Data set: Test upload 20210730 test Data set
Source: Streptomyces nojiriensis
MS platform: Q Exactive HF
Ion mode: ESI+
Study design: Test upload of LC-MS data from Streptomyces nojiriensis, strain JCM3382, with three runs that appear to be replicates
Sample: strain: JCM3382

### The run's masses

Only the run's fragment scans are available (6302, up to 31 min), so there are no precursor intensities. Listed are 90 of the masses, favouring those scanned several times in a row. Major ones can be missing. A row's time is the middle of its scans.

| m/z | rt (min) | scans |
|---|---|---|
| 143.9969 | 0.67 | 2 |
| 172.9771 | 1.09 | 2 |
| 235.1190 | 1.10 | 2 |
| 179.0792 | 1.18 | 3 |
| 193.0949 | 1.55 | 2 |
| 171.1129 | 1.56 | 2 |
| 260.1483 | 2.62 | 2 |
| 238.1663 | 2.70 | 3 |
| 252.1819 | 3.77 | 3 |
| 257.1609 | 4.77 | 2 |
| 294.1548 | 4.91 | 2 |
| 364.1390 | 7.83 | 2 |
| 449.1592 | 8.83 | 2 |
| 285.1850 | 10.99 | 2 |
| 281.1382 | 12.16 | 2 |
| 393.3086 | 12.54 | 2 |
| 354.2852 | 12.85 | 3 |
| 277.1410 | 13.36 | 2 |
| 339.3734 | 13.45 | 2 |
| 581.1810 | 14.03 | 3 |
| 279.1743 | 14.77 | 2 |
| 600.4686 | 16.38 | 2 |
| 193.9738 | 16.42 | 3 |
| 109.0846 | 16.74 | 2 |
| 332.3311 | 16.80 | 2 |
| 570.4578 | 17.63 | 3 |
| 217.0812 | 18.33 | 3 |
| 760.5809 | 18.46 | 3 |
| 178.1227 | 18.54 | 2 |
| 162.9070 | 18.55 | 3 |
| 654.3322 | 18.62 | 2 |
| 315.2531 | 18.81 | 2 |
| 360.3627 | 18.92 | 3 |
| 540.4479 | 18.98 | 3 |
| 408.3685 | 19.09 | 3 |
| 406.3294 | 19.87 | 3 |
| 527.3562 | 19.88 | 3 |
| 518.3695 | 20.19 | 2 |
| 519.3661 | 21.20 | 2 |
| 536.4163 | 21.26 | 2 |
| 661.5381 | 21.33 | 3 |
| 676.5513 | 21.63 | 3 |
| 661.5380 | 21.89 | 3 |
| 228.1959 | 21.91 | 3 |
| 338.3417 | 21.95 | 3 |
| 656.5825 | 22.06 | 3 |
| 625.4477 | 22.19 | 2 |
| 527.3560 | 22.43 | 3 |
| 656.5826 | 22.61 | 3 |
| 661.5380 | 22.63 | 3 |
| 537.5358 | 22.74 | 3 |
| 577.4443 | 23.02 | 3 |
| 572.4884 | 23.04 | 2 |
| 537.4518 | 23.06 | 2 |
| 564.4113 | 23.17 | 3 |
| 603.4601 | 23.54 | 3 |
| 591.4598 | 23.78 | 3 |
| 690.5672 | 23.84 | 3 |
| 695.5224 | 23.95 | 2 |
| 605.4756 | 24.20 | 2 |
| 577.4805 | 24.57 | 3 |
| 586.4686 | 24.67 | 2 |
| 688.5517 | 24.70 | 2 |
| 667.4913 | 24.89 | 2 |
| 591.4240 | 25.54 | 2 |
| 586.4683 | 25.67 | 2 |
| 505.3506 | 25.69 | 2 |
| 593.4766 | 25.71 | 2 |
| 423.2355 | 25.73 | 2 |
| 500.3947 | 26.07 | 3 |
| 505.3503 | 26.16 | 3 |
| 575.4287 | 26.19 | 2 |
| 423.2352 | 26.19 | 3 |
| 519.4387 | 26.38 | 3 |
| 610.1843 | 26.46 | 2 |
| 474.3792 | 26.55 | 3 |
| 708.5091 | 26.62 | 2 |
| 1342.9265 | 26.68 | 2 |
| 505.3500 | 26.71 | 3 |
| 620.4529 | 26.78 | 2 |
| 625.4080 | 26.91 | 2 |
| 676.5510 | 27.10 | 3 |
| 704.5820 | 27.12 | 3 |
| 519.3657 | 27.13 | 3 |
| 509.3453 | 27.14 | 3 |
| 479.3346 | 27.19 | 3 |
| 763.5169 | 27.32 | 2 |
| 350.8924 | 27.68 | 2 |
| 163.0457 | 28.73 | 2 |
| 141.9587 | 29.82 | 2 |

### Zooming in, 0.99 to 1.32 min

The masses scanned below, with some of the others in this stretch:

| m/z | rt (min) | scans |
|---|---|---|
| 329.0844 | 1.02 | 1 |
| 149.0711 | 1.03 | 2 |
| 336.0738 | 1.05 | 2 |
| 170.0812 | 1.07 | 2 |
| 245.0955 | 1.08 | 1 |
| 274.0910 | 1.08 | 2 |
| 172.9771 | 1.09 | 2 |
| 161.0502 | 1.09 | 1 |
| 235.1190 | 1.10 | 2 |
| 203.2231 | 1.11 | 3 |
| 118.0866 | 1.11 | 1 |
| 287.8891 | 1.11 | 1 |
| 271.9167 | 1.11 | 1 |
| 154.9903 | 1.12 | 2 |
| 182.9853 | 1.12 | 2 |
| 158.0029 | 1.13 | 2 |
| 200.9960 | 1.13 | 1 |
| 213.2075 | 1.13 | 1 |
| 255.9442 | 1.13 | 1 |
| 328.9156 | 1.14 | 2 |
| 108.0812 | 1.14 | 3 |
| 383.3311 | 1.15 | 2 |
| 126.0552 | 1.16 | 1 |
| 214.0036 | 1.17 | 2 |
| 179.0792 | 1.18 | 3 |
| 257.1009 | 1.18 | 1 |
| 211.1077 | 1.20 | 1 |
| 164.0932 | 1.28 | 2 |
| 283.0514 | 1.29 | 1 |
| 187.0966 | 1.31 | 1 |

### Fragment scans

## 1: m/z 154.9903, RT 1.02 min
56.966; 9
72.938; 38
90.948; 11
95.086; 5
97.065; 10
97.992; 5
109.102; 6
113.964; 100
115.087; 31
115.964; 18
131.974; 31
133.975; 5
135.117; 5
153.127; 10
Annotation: Not annotated.

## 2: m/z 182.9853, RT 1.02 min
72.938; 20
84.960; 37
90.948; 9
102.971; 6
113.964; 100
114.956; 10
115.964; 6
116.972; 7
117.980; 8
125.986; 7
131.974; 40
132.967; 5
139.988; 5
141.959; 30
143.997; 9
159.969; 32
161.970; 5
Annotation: Reads as inorganic or metal-containing ion. Estimated probability 0.80.

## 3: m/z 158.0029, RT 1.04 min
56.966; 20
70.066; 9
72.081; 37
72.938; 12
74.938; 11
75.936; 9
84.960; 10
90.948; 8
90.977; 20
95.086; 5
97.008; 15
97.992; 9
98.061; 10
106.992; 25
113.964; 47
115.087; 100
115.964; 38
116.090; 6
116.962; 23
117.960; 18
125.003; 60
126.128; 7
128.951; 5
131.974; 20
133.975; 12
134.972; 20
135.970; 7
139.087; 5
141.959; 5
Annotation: No annotation.

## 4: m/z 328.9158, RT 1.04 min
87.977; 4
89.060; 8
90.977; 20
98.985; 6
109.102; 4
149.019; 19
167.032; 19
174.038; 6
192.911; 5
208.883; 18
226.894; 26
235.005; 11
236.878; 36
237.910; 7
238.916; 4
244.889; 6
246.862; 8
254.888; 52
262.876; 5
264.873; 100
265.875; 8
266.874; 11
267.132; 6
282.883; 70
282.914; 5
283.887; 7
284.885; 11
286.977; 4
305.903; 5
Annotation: Reads as inorganic or metal-containing ion. Estimated probability 0.80.

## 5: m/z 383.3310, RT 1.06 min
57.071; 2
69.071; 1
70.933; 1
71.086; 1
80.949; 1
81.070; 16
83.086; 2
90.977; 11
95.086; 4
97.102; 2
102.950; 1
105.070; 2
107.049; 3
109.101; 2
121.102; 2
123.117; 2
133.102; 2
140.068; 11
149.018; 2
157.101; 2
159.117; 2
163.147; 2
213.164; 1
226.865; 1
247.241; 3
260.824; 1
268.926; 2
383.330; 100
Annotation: C27H43O+; most likely C27H42O as [M+H]+. No structure assigned. Estimated probability 0.73. Class: Steroids and steroid derivatives.
Possible structures for C27H42O [M+H]+ (probability): 0.04 3,5-cholestadien-7-one, CC(C)CCCC(C)C1CCC2C3C(=O)C=C4C=CCCC4(C)C3CCC12C; 0.04 CC(C)CCCC(C)C1CCC2C3C=CC4CC(=O)C=CC4(C)C3CCC12C; 0.03 CC(C)CCCC(C)C1CCC2C3C(C=O)=C4C=CCCC4(C)C3CCC12C; 0.89 not listed
Peak formulas, by exact mass: 383.330 C27H43O+ (precursor); 213.164 C16H21+ (C11H22O lost); 159.117 C12H15+; 157.101 C12H13+; 133.102 C10H13+; 123.117 C9H15+; 121.102 C9H13+; 109.101 C8H13+; 107.049 C7H7O+; 105.070 C8H9+; 97.102 C7H13+; 95.086 C7H11+; 83.086 C6H11+; 81.070 C6H9+; 71.086 C5H11+; 69.071 C5H9+; 57.071 C4H9+

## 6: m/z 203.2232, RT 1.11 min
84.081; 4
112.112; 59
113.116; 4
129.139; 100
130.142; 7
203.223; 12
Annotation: Level 2: Spermine | C10H26N4 | [M+H]+ | NCCCNCCCCNCCCN. Class: Organic nitrogen compounds / Organonitrogen compounds.
Peak formulas, by exact mass: 203.223 C10H27N4+ (precursor); 129.139 C7H17N2+ (*CCCCNCCCN); 84.081 C5H10N+

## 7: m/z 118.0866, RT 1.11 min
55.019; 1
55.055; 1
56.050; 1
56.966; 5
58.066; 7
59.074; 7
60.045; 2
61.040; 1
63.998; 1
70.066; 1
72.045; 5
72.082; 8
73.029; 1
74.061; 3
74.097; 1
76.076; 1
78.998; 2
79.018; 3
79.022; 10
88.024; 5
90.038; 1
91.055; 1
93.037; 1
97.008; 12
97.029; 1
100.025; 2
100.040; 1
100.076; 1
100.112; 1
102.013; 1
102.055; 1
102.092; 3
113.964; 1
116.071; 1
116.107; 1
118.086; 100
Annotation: Best ion formula, uncertain: C5H12NO2+.

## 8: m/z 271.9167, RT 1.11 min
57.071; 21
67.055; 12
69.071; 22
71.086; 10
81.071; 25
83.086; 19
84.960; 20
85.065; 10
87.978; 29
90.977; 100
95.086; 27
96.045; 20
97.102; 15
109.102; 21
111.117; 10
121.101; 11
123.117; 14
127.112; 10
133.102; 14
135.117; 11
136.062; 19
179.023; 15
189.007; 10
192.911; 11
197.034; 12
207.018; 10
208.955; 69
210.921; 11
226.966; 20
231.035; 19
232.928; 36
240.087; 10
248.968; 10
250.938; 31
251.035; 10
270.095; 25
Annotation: Fragments with one fitting formula: 71.086 C5H11+.

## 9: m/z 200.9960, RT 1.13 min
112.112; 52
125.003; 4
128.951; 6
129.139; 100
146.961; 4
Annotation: Not annotated.

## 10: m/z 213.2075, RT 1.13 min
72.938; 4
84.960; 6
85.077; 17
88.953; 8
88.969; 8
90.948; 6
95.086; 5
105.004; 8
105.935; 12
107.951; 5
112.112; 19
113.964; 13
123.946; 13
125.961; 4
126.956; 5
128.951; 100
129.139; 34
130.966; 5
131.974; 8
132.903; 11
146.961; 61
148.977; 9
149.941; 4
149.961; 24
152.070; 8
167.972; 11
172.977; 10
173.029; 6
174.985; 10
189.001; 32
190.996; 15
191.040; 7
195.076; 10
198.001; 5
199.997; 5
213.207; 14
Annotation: Best ion formula, uncertain: C11H25N4+. This spectrum alone may not be enough to confirm it. Much of the strong signal is not assigned to this ion.

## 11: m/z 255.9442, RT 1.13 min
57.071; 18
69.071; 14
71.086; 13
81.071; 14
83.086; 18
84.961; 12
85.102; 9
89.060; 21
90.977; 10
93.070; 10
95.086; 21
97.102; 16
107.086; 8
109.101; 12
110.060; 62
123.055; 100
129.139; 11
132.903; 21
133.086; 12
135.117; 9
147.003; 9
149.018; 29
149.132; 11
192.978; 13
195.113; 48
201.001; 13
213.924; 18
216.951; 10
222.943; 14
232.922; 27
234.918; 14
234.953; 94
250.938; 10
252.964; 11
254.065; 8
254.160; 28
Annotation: No annotation.

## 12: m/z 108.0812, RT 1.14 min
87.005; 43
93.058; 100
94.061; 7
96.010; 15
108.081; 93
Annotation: [M+H]+ of C7H9N; probably N-Methylaniline, CNc1ccccc1 or a near isomer. Estimated probability 0.83. Class: Organonitrogen compounds.
Possible structures for C7H9N [M+H]+ (probability): 0.46 N-Methylaniline, CNc1ccccc1; 0.54 not listed
Peak formulas, by exact mass: 108.081 C7H10N+ (precursor); 93.058 C6H7N+•

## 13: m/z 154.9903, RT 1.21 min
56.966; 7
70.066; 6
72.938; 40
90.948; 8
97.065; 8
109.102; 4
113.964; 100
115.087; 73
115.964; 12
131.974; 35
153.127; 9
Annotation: No confident match or formula.

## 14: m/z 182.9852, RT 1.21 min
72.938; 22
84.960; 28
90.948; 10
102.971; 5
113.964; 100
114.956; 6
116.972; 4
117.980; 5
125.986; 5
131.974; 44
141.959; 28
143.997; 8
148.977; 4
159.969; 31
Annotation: Reads as inorganic or metal-containing ion. Estimated probability 0.80.

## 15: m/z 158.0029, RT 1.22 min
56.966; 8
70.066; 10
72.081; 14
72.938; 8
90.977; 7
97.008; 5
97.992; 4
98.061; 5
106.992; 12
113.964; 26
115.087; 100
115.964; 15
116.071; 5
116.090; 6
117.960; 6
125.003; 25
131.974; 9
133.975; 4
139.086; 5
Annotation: No annotation.

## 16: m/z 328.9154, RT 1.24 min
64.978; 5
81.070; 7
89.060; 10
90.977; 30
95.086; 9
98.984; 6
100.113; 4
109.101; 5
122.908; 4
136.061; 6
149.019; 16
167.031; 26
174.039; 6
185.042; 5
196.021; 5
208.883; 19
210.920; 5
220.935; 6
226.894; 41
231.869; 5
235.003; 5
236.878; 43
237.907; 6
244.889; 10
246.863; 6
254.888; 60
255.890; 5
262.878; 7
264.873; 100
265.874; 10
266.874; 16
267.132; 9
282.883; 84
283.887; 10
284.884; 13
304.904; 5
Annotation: Reads as inorganic or metal-containing ion. Estimated probability 0.80.

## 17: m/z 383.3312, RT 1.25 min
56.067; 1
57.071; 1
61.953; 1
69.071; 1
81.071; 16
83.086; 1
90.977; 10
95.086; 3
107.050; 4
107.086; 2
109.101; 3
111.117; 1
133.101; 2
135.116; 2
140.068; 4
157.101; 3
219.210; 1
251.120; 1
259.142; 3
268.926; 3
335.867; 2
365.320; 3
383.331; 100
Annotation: C27H43O+; most likely C27H42O as [M+H]+. No structure assigned. Estimated probability 0.71.
Possible structures (probability): 0.14 CC(C)CCCC(C)C1CCC2C3C(C=O)=C4C=CCCC4(C)C3CCC12C as [M+H]+; 0.09 3,5-cholestadien-7-one, CC(C)CCCC(C)C1CCC2C3C(=O)C=C4C=CCCC4(C)C3CCC12C as [M+H]+; 0.07 CC(C)CCCC(C)C1CCC2C3C=CC4CC(=O)C=CC4(C)C3CCC12C as [M+H]+; 0.04 7-Oxocholesterol, CC(C)CCCC(C)C1CCC2C3C(=O)C=C4CC(O)CCC4(C)C3CCC12C as [M+H-H2O]+; 0.66 not listed
Peak formulas, by exact mass: 383.331 C27H43O+ (precursor); 365.320 C27H41+ (H2O lost); 157.101 C12H13+; 135.116 C10H15+; 133.101 C10H13+; 111.117 C8H15+; 109.101 C8H13+; 107.086 C8H11+; 107.050 C7H7O+; 95.086 C7H11+; 83.086 C6H11+; 81.071 C6H9+; 69.071 C5H9+; 57.071 C4H9+

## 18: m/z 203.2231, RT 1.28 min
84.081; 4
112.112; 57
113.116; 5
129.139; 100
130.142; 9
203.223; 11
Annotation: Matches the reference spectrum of Spermine. Formula C10H26N4, ion [M+H]+, structure NCCCNCCCCNCCCN. Compound class: Organic nitrogen compounds / Organonitrogen compounds.
Peak formulas, by exact mass: 203.223 C10H27N4+ (precursor); 129.139 C7H17N2+ (*CCCCNCCCN); 84.081 C5H10N+

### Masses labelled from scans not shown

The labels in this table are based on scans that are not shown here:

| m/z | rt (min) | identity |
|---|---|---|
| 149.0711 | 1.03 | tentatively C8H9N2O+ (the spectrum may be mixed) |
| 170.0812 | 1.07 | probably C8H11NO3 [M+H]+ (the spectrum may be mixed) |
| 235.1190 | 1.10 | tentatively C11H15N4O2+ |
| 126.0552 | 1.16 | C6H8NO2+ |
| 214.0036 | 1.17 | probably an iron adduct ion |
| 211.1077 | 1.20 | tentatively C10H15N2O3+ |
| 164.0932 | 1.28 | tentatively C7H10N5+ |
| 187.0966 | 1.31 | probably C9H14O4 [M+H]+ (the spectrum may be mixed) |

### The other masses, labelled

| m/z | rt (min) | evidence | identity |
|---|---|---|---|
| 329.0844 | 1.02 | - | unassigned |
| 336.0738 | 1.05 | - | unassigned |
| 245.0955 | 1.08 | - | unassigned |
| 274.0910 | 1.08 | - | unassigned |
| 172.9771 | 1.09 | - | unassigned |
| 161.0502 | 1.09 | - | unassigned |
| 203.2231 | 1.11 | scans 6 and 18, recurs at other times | putatively Spermine, C10H26N4 [M+H]+ (perhaps background, or a peak's tail) |
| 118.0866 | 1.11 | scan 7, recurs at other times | tentatively C5H12NO2+ (perhaps background, or a peak's tail) |
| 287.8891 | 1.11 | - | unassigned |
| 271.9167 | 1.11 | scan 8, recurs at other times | unassigned (perhaps background, or a peak's tail) |
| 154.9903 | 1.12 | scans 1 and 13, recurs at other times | unassigned (perhaps background, or a peak's tail) |
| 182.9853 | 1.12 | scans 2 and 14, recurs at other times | probably an inorganic or metal-containing ion (perhaps background, or a peak's tail) |
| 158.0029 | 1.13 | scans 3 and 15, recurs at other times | unassigned (perhaps background, or a peak's tail) |
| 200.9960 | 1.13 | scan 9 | unassigned |
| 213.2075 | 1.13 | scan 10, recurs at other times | tentatively C11H25N4+ (the spectrum may be mixed) (perhaps background, or a peak's tail) |
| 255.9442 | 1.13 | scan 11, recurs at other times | unassigned (perhaps background, or a peak's tail) |
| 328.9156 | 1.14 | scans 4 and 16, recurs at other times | probably an inorganic or metal-containing ion (perhaps background, or a peak's tail) |
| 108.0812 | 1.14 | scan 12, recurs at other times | likely N-Methylaniline or an isomer, C7H9N [M+H]+ (perhaps background, or a peak's tail) |
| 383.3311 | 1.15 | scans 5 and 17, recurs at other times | probably C27H42O [M+H]+ (perhaps background, or a peak's tail) |
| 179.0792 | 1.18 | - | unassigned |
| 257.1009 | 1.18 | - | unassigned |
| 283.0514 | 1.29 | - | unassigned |